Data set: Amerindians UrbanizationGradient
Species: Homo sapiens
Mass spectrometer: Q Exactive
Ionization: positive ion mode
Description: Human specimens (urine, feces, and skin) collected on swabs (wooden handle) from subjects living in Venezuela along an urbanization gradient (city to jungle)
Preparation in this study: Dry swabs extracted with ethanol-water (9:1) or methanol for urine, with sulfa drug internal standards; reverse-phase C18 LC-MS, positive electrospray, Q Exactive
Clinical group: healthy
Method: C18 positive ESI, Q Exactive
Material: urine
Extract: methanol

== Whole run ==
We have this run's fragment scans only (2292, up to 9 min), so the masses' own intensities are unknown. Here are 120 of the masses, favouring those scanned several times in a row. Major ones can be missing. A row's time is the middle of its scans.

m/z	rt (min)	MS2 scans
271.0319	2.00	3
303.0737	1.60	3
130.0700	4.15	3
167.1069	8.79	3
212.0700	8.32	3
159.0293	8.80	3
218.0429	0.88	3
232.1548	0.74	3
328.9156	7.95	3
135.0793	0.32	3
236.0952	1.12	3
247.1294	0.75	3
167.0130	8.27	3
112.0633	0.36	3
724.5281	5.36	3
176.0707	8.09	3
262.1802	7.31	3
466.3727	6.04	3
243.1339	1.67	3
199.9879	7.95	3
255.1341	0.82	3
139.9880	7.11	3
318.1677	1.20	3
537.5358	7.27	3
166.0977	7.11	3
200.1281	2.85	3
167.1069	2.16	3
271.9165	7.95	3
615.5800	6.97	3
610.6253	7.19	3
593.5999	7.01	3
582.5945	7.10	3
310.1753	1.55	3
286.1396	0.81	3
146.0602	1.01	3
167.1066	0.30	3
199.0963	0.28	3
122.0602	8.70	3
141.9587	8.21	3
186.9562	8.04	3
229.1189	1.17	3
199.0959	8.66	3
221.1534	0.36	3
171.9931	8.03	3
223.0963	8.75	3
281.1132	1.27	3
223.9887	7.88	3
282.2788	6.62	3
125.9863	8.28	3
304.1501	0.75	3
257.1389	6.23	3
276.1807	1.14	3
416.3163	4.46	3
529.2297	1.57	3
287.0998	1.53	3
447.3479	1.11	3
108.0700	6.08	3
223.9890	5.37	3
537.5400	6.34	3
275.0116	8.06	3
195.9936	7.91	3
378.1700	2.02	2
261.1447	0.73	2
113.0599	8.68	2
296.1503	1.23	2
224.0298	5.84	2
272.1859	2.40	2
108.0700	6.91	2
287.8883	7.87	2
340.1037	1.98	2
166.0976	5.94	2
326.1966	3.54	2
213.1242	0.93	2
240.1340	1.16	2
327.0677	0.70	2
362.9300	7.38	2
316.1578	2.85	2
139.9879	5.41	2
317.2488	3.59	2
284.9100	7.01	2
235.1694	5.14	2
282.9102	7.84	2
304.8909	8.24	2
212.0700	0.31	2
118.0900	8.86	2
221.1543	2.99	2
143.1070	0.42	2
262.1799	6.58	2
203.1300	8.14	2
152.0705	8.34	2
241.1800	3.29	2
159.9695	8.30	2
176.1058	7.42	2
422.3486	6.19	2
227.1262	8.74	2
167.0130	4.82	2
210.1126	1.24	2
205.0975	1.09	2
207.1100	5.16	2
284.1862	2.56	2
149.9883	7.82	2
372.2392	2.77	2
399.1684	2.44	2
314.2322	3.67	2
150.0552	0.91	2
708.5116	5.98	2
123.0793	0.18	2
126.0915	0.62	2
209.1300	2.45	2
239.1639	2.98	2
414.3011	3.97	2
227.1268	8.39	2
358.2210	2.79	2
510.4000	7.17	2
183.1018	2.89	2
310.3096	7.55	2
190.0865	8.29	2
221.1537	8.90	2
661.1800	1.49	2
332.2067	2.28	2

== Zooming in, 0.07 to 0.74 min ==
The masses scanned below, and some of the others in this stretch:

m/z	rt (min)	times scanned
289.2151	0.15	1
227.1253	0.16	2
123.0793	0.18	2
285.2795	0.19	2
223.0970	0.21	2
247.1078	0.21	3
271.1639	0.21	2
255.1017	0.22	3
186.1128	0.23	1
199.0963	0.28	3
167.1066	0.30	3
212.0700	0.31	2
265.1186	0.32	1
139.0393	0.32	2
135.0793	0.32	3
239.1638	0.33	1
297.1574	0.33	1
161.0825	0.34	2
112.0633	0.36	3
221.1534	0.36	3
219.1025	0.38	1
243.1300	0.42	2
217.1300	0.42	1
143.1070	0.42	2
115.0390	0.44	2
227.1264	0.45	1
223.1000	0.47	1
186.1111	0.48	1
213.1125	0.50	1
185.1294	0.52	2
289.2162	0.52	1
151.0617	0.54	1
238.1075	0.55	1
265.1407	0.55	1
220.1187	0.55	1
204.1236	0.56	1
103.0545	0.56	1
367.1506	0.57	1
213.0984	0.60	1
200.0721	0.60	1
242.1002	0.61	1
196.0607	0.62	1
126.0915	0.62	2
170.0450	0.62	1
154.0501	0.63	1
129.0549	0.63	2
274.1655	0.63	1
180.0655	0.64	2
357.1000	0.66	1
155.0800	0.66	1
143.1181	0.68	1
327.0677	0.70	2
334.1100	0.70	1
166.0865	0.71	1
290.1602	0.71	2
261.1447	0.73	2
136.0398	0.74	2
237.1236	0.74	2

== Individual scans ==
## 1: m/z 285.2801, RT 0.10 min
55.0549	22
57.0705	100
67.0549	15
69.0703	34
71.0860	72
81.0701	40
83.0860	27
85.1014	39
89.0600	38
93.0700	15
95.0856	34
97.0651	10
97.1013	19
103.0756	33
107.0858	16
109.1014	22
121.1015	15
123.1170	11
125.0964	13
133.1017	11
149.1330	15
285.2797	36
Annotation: The ion is C18H37O2+. Class: Fatty Acyls.
Peak assignments: 285.2797 = C18H37O2+ (precursor) | 149.1330 = C11H17+ | 125.0964 = C8H13O+ | 123.1170 = C9H15+ | 121.1015 = C9H13+ | 109.1014 = C8H13+ | 107.0858 = C8H11+ | 103.0756 = C5H11O2+ | 97.1013 = C7H13+ | 97.0651 = C6H9O+ | 95.0856 = C7H11+ | 93.0700 = C7H9+ | 85.1014 = C6H13+ | 83.0860 = C6H11+ | 81.0701 = C6H9+ | 71.0860 = C5H11+ | 69.0703 = C5H9+ | 67.0549 = C5H7+ | 57.0705 = C4H9+ | 55.0549 = C4H7+

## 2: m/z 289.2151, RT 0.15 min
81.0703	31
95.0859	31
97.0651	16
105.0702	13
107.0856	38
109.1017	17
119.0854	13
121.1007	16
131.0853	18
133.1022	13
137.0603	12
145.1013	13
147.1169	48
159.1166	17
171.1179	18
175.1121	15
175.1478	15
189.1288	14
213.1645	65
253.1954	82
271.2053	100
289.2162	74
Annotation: Ion C19H29O2+, likely [M+H]+ of C19H28O2; structure open.
Structure candidates for C19H28O2 [M+H]+, most likely first: 12% Dehydroepiandrosterone, CC12CCC3C(CC=C4CC(O)CCC43C)C1CCC2=O | 7% CC12CCC3C(CCC4=CCC(O)CC43C)C1CCC2=O | 81% something else
Peak assignments: 289.2162 = C19H29O2+ (precursor) | 271.2053 = C19H27O+ (loss of H2O) | 253.1954 = C19H25+ (loss of 2 H2O) | 213.1645 = C16H21+ (loss of C3H8O2) | 175.1478 = C13H19+ | 175.1121 = C12H15O+ | 171.1179 = C13H15+ | 159.1166 = C12H15+ | 147.1169 = C11H15+ | 145.1013 = C11H13+ | 137.0603 = C8H9O2+ | 133.1022 = C10H13+ | 131.0853 = C10H11+ | 121.1007 = C9H13+ | 119.0854 = C9H11+ | 109.1017 = C8H13+ | 107.0856 = C8H11+ | 105.0702 = C8H9+ | 97.0651 = C6H9O+ | 95.0859 = C7H11+ | 81.0703 = C6H9+

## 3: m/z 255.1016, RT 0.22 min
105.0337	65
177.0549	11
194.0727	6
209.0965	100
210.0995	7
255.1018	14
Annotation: Formula C16H14O3, ion [M+H]+. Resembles Ketoprofen (C(C)(C(=O)O)c1cccc(C(=O)c2ccccc2)c1) but not peak for peak; possibly an isomer.
Peak assignments: 255.1018 = C16H15O3+ (precursor) | 209.0965 = C15H13O+ (loss of CH2O2) | 177.0549 = C10H9O3+ (loss of C6H6) | 105.0337 = C7H5O+

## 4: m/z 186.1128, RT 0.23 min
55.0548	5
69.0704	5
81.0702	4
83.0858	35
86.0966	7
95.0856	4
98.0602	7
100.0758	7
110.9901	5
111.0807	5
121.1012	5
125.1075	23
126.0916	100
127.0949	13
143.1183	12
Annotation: The ion is C9H16NO3+.
Peak assignments: 126.0916 = C7H12NO+ (loss of C2H4O2) | 111.0807 = C7H11O+ (loss of C2H5NO2) | 100.0758 = C5H10NO+ (loss of C4H6O2) | 98.0602 = C5H8NO+ (loss of C4H8O2) | 95.0856 = C7H11+ (loss of C2H5NO3) | 86.0966 = C5H12N+ | 83.0858 = C6H11+ | 81.0702 = C6H9+ | 69.0704 = C5H9+ | 55.0548 = C4H7+

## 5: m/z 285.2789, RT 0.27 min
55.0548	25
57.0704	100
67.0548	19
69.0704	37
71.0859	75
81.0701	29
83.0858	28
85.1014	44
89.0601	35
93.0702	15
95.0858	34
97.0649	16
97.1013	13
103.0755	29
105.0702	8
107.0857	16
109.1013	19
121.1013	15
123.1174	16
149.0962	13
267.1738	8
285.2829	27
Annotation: The ion is C18H37O2+.
Peak assignments: 123.1174 = C9H15+ | 121.1013 = C9H13+ | 109.1013 = C8H13+ | 107.0857 = C8H11+ | 103.0755 = C5H11O2+ | 97.1013 = C7H13+ | 97.0649 = C6H9O+ | 95.0858 = C7H11+ | 93.0702 = C7H9+ | 85.1014 = C6H13+ | 83.0858 = C6H11+ | 81.0701 = C6H9+ | 71.0859 = C5H11+ | 69.0704 = C5H9+ | 67.0548 = C5H7+ | 57.0704 = C4H9+ | 55.0548 = C4H7+

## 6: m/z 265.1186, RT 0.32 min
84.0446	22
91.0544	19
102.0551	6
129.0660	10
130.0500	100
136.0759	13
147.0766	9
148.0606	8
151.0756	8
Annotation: [M+H]+, C13H16N2O4, NC(=O)CCC(NC(=O)Cc1ccccc1)C(=O)O, Phenylacetylglutamine [level 2].
Peak assignments: 147.0766 = C5H11N2O3+ (*NC(CCC(N)=O)C(=O)O) | 136.0759 = C8H10NO+ (*NC(=O)Cc1ccccc1) | 130.0500 = C5H8NO3+ (*C(CCC(N)=O)C(=O)O) | 129.0660 = C5H9N2O2+ | 102.0551 = C4H8NO2+ | 91.0544 = C7H7+ benzyl/tropylium | 84.0446 = C4H6NO+

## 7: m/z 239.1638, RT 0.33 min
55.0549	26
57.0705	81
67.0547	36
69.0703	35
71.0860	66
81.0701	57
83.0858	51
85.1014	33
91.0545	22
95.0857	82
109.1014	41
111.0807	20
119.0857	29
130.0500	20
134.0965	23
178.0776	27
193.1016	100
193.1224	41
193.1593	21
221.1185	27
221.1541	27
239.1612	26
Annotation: Precursor loses H2O to 221.1541, CH2O2 to 193.1593, C2H6O to 193.1224. By mass alone: 119.0857 C9H11+, 111.0807 C7H11O+, 109.1014 C8H13+, 95.0857 C7H11+, 91.0545 C7H7+, 85.1014 C6H13+, 83.0858 C6H11+, 81.0701 C6H9+, 71.0860 C5H11+, 69.0703 C5H9+, 67.0547 C5H7+, 57.0705 C4H9+, 55.0549 C4H7+.

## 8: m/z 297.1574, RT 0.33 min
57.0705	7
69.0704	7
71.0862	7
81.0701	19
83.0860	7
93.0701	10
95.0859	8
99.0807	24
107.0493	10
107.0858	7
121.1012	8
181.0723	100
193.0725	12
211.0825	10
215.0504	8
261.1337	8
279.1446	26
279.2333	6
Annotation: Ion C13H21N4O4+, likely [M+H]+ of C13H20N4O4; structure open. Class: Imidazopyrimidines.
Structure candidates for C13H20N4O4 [M+H]+, most likely first: 14% 1-(5,6-dihydroxyhexyl)-3,7-dimethylpurine-2,6-dione, Cn1cnc2c1c(=O)n(CCCCC(O)CO)c(=O)n2C | 5% 1-(4,5-dihydroxyhexyl)-3,7-dimethylpurine-2,6-dione, CC(O)C(O)CCCn1c(=O)c2c(ncn2C)n(C)c1=O | 81% something else
Peak assignments: 279.1446 = C13H19N4O3+ (loss of H2O) | 211.0825 = C8H11N4O3+ (loss of C5H10O) | 193.0725 = C8H9N4O2+ | 181.0723 = C7H9N4O2+ | 121.1012 = C9H13+ | 107.0858 = C8H11+ | 107.0493 = C7H7O+ | 99.0807 = C6H11O+ | 95.0859 = C7H11+ | 93.0701 = C7H9+ | 83.0860 = C6H11+ | 81.0701 = C6H9+ | 71.0862 = C5H11+ | 69.0704 = C5H9+ | 57.0705 = C4H9+

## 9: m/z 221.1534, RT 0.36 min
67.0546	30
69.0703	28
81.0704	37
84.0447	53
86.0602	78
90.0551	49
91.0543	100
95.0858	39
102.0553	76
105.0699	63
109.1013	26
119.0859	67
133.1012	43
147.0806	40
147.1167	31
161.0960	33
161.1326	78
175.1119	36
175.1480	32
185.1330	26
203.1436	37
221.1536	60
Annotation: The ion is C14H21O2+.
Peak assignments: 221.1536 = C14H21O2+ (precursor) | 203.1436 = C14H19O+ (loss of H2O) | 185.1330 = C14H17+ (loss of 2 H2O) | 175.1480 = C13H19+ (loss of CH2O2) | 175.1119 = C12H15O+ (loss of C2H6O) | 161.1326 = C12H17+ (loss of C2H4O2) | 161.0960 = C11H13O+ (loss of C3H8O) | 147.1167 = C11H15+ (loss of C3H6O2) | 147.0806 = C10H11O+ (loss of C4H10O) | 133.1012 = C10H13+ (loss of C4H8O2) | 119.0859 = C9H11+ | 109.1013 = C8H13+ | 105.0699 = C8H9+ | 95.0858 = C7H11+ | 91.0543 = C7H7+ | 81.0704 = C6H9+ | 69.0703 = C5H9+ | 67.0546 = C5H7+

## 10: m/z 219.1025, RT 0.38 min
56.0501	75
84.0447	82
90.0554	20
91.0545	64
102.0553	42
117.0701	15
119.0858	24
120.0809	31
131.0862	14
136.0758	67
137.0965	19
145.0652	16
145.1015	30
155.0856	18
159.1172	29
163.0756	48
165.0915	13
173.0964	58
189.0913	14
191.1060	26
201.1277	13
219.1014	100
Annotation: Precursor loses CH2O to 189.0913, CH2O2 to 173.0964, CH2O2 + H2O to 155.0856, C2H2O3 to 145.1015. By mass alone: 159.1172 C12H15+, 155.0856 C12H11+, 145.1015 C11H13+, 137.0965 C9H13O+, 131.0862 C10H11+, 119.0858 C9H11+, 117.0701 C9H9+, 91.0545 C7H7+, 84.0447 C4H6NO+, 56.0501 C3H6N+.

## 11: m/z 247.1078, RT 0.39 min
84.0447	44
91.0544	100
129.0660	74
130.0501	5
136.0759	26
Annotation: Neutral formula C13H14N2O3 ([M+H]+); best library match Antineoplaston A10, SMILES O=C1CCC(NC(=O)Cc2ccccc2)C(=O)N1.
Peak assignments: 136.0759 = C8H10NO+ (*NC(=O)Cc1ccccc1) | 129.0660 = C5H9N2O2+ (*NC1CCC(=O)NC1=O) | 91.0544 = C7H7+ benzyl/tropylium | 84.0447 = C4H6NO+

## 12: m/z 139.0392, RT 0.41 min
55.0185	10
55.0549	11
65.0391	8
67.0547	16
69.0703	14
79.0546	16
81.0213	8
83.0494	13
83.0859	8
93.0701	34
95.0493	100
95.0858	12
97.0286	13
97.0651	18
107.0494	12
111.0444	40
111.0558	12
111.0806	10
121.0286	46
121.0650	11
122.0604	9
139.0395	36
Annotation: The ion is C7H7O3+.
Peak assignments: 139.0395 = C7H7O3+ (precursor) | 121.0286 = C7H5O2+ (loss of H2O) | 111.0444 = C6H7O2+ (loss of CO) | 97.0286 = C5H5O2+ (loss of C2H2O) | 95.0493 = C6H7O+ (loss of CO2) | 83.0494 = C5H7O+ (loss of C2O2) | 67.0547 = C5H7+ (loss of C2O3) | 65.0391 = C5H5+ (loss of C2H2O3) | 55.0549 = C4H7+ (loss of C3O3) | 55.0185 = C3H3O+ (loss of C4H4O2)

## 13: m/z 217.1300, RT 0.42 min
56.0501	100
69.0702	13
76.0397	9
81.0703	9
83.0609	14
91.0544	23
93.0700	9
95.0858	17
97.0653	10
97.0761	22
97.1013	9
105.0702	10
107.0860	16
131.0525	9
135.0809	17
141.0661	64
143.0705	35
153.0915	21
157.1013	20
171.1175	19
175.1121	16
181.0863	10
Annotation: By mass alone: 143.0705 C7H11O3+, 141.0661 C6H9N2O2+, 135.0809 C9H11O+, 107.0860 C8H11+, 105.0702 C8H9+, 97.1013 C7H13+, 97.0761 C5H9N2+, 97.0653 C6H9O+, 95.0858 C7H11+, 93.0700 C7H9+, 91.0544 C7H7+, 83.0609 C4H7N2+, 81.0703 C6H9+, 76.0397 C2H6NO2+, 69.0702 C5H9+, 56.0501 C3H6N+. Candidate ion formulas, none certain: C8H17N4O3+, score 0.29.

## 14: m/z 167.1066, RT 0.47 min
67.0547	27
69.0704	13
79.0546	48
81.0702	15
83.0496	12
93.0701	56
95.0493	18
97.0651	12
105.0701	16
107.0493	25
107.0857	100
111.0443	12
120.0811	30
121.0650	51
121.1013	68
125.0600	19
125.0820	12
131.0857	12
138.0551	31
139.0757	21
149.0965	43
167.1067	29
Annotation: Level 4: C10H15O2+.
Peak assignments: 167.1067 = C10H15O2+ (precursor) | 149.0965 = C10H13O+ (loss of H2O) | 139.0757 = C8H11O2+ (loss of C2H4) | 131.0857 = C10H11+ (loss of 2 H2O) | 125.0600 = C7H9O2+ (loss of C3H6) | 121.1013 = C9H13+ (loss of CH2O2) | 121.0650 = C8H9O+ (loss of C2H6O) | 111.0443 = C6H7O2+ (loss of C4H8) | 107.0857 = C8H11+ (loss of C2H4O2) | 107.0493 = C7H7O+ (loss of C3H8O) | 105.0701 = C8H9+ (loss of C2H6O2) | 97.0651 = C6H9O+ (loss of C4H6O) | 95.0493 = C6H7O+ (loss of C4H8O) | 93.0701 = C7H9+ (loss of C3H6O2) | 83.0496 = C5H7O+ (loss of C5H8O) | 81.0702 = C6H9+ (loss of C4H6O2) | 79.0546 = C6H7+ (loss of C4H8O2) | 69.0704 = C5H9+ (loss of C5H6O2) | 67.0547 = C5H7+

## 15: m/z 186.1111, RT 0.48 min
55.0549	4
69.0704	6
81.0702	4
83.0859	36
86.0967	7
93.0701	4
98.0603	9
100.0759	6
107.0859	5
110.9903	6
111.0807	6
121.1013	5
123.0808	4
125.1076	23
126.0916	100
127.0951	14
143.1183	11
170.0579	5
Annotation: Ion C9H16NO3+, likely [M+H]+ of C9H15NO3; structure open.
Peak assignments: 126.0916 = C7H12NO+ (loss of C2H4O2) | 123.0808 = C8H11O+ (loss of CH5NO2) | 111.0807 = C7H11O+ (loss of C2H5NO2) | 107.0859 = C8H11+ (loss of CH5NO3) | 100.0759 = C5H10NO+ (loss of C4H6O2) | 98.0603 = C5H8NO+ (loss of C4H8O2) | 93.0701 = C7H9+ (loss of C2H7NO3) | 86.0967 = C5H12N+ | 83.0859 = C6H11+ | 81.0702 = C6H9+ | 69.0704 = C5H9+ | 55.0549 = C4H7+

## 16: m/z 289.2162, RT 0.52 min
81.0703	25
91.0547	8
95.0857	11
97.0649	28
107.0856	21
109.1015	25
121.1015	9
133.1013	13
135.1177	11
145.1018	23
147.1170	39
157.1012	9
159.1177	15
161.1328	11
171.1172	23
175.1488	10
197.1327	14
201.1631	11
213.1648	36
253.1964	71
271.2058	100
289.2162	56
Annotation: Ion C19H29O2+, likely [M+H]+ of C19H28O2; structure open. Class: Steroids and steroid derivatives.
Structure candidates for C19H28O2 [M+H]+, most likely first: 12% Dehydroepiandrosterone, CC12CCC3C(CC=C4CC(O)CCC43C)C1CCC2=O | 7% CC12CCC3C(CCC4=CCC(O)CC43C)C1CCC2=O | 81% something else
Peak assignments: 289.2162 = C19H29O2+ (precursor) | 271.2058 = C19H27O+ (loss of H2O) | 253.1964 = C19H25+ (loss of 2 H2O) | 213.1648 = C16H21+ (loss of C3H8O2) | 175.1488 = C13H19+ | 171.1172 = C13H15+ | 161.1328 = C12H17+ | 159.1177 = C12H15+ | 157.1012 = C12H13+ | 147.1170 = C11H15+ | 145.1018 = C11H13+ | 135.1177 = C10H15+ | 133.1013 = C10H13+ | 121.1015 = C9H13+ | 109.1015 = C8H13+ | 107.0856 = C8H11+ | 97.0649 = C6H9O+ | 95.0857 = C7H11+ | 91.0547 = C7H7+ | 81.0703 = C6H9+

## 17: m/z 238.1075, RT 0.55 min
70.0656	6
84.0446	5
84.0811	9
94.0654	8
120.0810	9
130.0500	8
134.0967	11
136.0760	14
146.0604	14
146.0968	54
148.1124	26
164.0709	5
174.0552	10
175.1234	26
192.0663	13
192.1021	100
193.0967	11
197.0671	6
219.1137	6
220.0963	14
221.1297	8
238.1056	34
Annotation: Ion C12H16NO4+, likely [M+H]+ of C12H15NO4; structure open.
Peak assignments: 238.1056 = C12H16NO4+ (precursor) | 220.0963 = C12H14NO3+ (loss of H2O) | 192.1021 = C11H14NO2+ (loss of CH2O2) | 192.0663 = C10H10NO3+ (loss of C2H6O) | 174.0552 = C10H8NO2+ | 164.0709 = C9H10NO2+ (loss of C3H6O2) | 148.1124 = C10H14N+ (loss of C2H2O4) | 146.0968 = C10H12N+ (loss of C2H4O4) | 146.0604 = C9H8NO+ (loss of C3H8O3) | 136.0760 = C8H10NO+ | 134.0967 = C9H12N+ | 130.0500 = C5H8NO3+ | 120.0810 = C8H10N+ | 94.0654 = C6H8N+ | 84.0811 = C5H10N+ | 84.0446 = C4H6NO+ | 70.0656 = C4H8N+

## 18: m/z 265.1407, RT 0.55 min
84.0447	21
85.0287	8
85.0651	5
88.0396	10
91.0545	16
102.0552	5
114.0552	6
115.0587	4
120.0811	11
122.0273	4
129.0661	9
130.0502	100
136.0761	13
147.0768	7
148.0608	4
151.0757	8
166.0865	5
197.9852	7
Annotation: Tentative composition C10H21N2O6+. This ion alone may not settle the call.
Peak assignments: 166.0865 = C9H12NO2+ | 151.0757 = C9H11O2+ | 148.0608 = C5H10NO4+ | 147.0768 = C5H11N2O3+ | 136.0761 = C8H10NO+ | 130.0502 = C5H8NO3+ | 129.0661 = C5H9N2O2+ | 120.0811 = C8H10N+ | 114.0552 = C5H8NO2+ | 102.0552 = C4H8NO2+ | 91.0545 = C7H7+ | 88.0396 = C3H6NO2+ | 85.0651 = C5H9O+ | 85.0287 = C4H5O2+ | 84.0447 = C4H6NO+

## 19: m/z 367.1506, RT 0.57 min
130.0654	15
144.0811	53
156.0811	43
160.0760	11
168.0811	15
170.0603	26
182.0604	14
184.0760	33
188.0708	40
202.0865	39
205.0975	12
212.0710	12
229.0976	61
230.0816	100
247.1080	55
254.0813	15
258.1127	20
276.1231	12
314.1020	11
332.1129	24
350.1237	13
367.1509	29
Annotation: C17H23N2O7+ fits the precursor's mass; [M+H]+ of C17H22N2O7. Structure not assigned.
Peak assignments: 367.1509 = C17H23N2O7+ (precursor) | 350.1237 = C17H20NO7+ (loss of NH3) | 332.1129 = C17H18NO6+ (loss of H2O + NH3) | 314.1020 = C17H16NO5+ (loss of 2 H2O + NH3) | 276.1231 = C15H18NO4+ (loss of C2H5NO3) | 258.1127 = C15H16NO3+ | 254.0813 = C15H12NO3+ | 247.1080 = C13H15N2O3+ | 230.0816 = C13H12NO3+ | 229.0976 = C13H13N2O2+ | 205.0975 = C11H13N2O2+ | 202.0865 = C12H12NO2+ | 188.0708 = C11H10NO2+ | 184.0760 = C12H10NO+ | 182.0604 = C12H8NO+ | 170.0603 = C11H8NO+ | 168.0811 = C12H10N+ | 160.0760 = C10H10NO+ | 156.0811 = C11H10N+ | 144.0811 = C10H10N+ | 130.0654 = C9H8N+

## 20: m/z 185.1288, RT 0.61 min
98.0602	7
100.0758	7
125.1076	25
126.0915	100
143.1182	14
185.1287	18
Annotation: The ion is C9H17N2O2+.
Peak assignments: 185.1287 = C9H17N2O2+ (precursor) | 143.1182 = C7H15N2O+ (loss of C2H2O) | 126.0915 = C7H12NO+ (loss of C2H5NO) | 125.1076 = C7H13N2+ (loss of C2H4O2) | 100.0758 = C5H10NO+ (loss of C4H7NO) | 98.0602 = C5H8NO+ (loss of C4H9NO)

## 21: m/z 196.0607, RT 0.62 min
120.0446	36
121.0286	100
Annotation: Ion C9H10NO4+, likely [M+H]+ of C9H9NO4; structure open.
Structure candidates for C9H9NO4 [M+H]+, most likely first: 9% Salicyluric acid, O=C(O)CNC(=O)c1ccccc1O | 5% 4-Hydroxyhippuric acid, O=C(O)CNC(=O)c1ccc(O)cc1 | 4% m-Hydroxyhippuric acid, O=C(O)CNC(=O)c1cccc(O)c1 | 82% something else
Peak assignments: 121.0286 = C7H5O2+ (loss of C2H5NO2) | 120.0446 = C7H6NO+ (loss of C2H4O3)

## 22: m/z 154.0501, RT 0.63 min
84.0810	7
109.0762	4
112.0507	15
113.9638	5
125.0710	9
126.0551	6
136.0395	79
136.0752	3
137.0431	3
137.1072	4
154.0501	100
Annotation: Ion C7H8NO3+, likely [M+H]+ of C7H7NO3; structure open.
Peak assignments: 154.0501 = C7H8NO3+ (precursor) | 136.0395 = C7H6NO2+ (loss of H2O) | 126.0551 = C6H8NO2+ (loss of CO)

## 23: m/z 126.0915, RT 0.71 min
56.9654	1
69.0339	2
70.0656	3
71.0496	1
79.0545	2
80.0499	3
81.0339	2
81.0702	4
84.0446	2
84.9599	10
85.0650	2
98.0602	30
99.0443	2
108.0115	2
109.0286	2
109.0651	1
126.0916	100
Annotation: The ion is C7H12NO+.
Peak assignments: 126.0916 = C7H12NO+ (precursor) | 109.0651 = C7H9O+ (loss of NH3) | 98.0602 = C5H8NO+ (loss of C2H4) | 85.0650 = C5H9O+ (loss of C2H3N) | 84.0446 = C4H6NO+ (loss of C3H6) | 81.0702 = C6H9+ (loss of CH3NO) | 81.0339 = C5H5O+ (loss of C2H7N) | 80.0499 = C5H6N+ (loss of C2H6O) | 79.0545 = C6H7+ (loss of CH5NO) | 71.0496 = C4H7O+ (loss of C3H5N) | 70.0656 = C4H8N+ (loss of C3H4O) | 69.0339 = C4H5O+ (loss of C3H7N)

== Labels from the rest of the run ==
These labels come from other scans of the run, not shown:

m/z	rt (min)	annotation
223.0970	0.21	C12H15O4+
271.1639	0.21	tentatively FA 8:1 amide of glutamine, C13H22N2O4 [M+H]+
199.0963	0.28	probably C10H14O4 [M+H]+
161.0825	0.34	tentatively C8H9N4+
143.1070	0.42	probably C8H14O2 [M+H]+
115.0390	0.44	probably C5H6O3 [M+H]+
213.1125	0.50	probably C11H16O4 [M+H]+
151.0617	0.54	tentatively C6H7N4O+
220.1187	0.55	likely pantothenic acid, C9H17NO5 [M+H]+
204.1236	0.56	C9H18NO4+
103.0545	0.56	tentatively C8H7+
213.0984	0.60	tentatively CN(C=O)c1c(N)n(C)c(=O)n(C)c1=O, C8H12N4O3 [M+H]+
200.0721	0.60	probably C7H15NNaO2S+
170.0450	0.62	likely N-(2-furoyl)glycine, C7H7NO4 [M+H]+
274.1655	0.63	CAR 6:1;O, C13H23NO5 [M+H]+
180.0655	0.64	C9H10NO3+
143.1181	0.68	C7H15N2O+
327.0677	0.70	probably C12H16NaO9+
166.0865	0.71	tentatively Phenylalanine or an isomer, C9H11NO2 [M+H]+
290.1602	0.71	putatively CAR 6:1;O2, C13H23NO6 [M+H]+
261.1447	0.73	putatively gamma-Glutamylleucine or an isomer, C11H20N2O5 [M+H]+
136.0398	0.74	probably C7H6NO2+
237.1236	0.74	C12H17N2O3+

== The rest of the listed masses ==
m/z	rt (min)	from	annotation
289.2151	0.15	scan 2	probably C19H28O2 [M+H]+
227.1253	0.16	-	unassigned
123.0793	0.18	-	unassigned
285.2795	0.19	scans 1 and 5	C18H37O2+
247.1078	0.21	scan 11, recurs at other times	putatively Antineoplaston A10, C13H14N2O3 [M+H]+ (perhaps background, or a peak's tail)
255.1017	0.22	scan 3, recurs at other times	tentatively Ketoprofen or an isomer, C16H14O3 [M+H]+ (perhaps background, or a peak's tail)
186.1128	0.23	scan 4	C9H16NO3+
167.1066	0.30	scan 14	C10H15O2+
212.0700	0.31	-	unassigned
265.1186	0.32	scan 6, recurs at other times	putatively Phenylacetylglutamine, C13H16N2O4 [M+H]+ (perhaps background, or a peak's tail)
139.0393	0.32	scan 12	C7H7O3+
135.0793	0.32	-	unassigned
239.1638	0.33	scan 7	unassigned
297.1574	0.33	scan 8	probably C13H20N4O4 [M+H]+
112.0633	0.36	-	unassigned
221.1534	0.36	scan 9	C14H21O2+
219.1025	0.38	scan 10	unassigned
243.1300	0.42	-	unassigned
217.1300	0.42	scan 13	unassigned
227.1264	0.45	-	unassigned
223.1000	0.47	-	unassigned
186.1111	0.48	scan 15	probably C9H15NO3 [M+H]+
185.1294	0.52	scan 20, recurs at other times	C9H17N2O2+ (perhaps background, or a peak's tail)
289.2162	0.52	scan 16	probably C19H28O2 [M+H]+
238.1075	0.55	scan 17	probably C12H15NO4 [M+H]+
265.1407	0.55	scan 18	tentatively C10H21N2O6+
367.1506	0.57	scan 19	probably C17H22N2O7 [M+H]+
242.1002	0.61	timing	probably [M+Na]+ of the molecule that gives 220.1187 (likely pantothenic acid)
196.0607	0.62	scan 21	probably C9H9NO4 [M+H]+
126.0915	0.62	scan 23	C7H12NO+
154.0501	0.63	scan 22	probably C7H7NO3 [M+H]+
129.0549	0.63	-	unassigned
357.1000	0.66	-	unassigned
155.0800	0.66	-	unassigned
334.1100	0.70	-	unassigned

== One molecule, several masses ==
- At 0.55 min, 2 masses probably come from one molecule, likely pantothenic acid (C9H17NO5): 220.1187 [M+H]+ and 242.1002 [M+Na]+.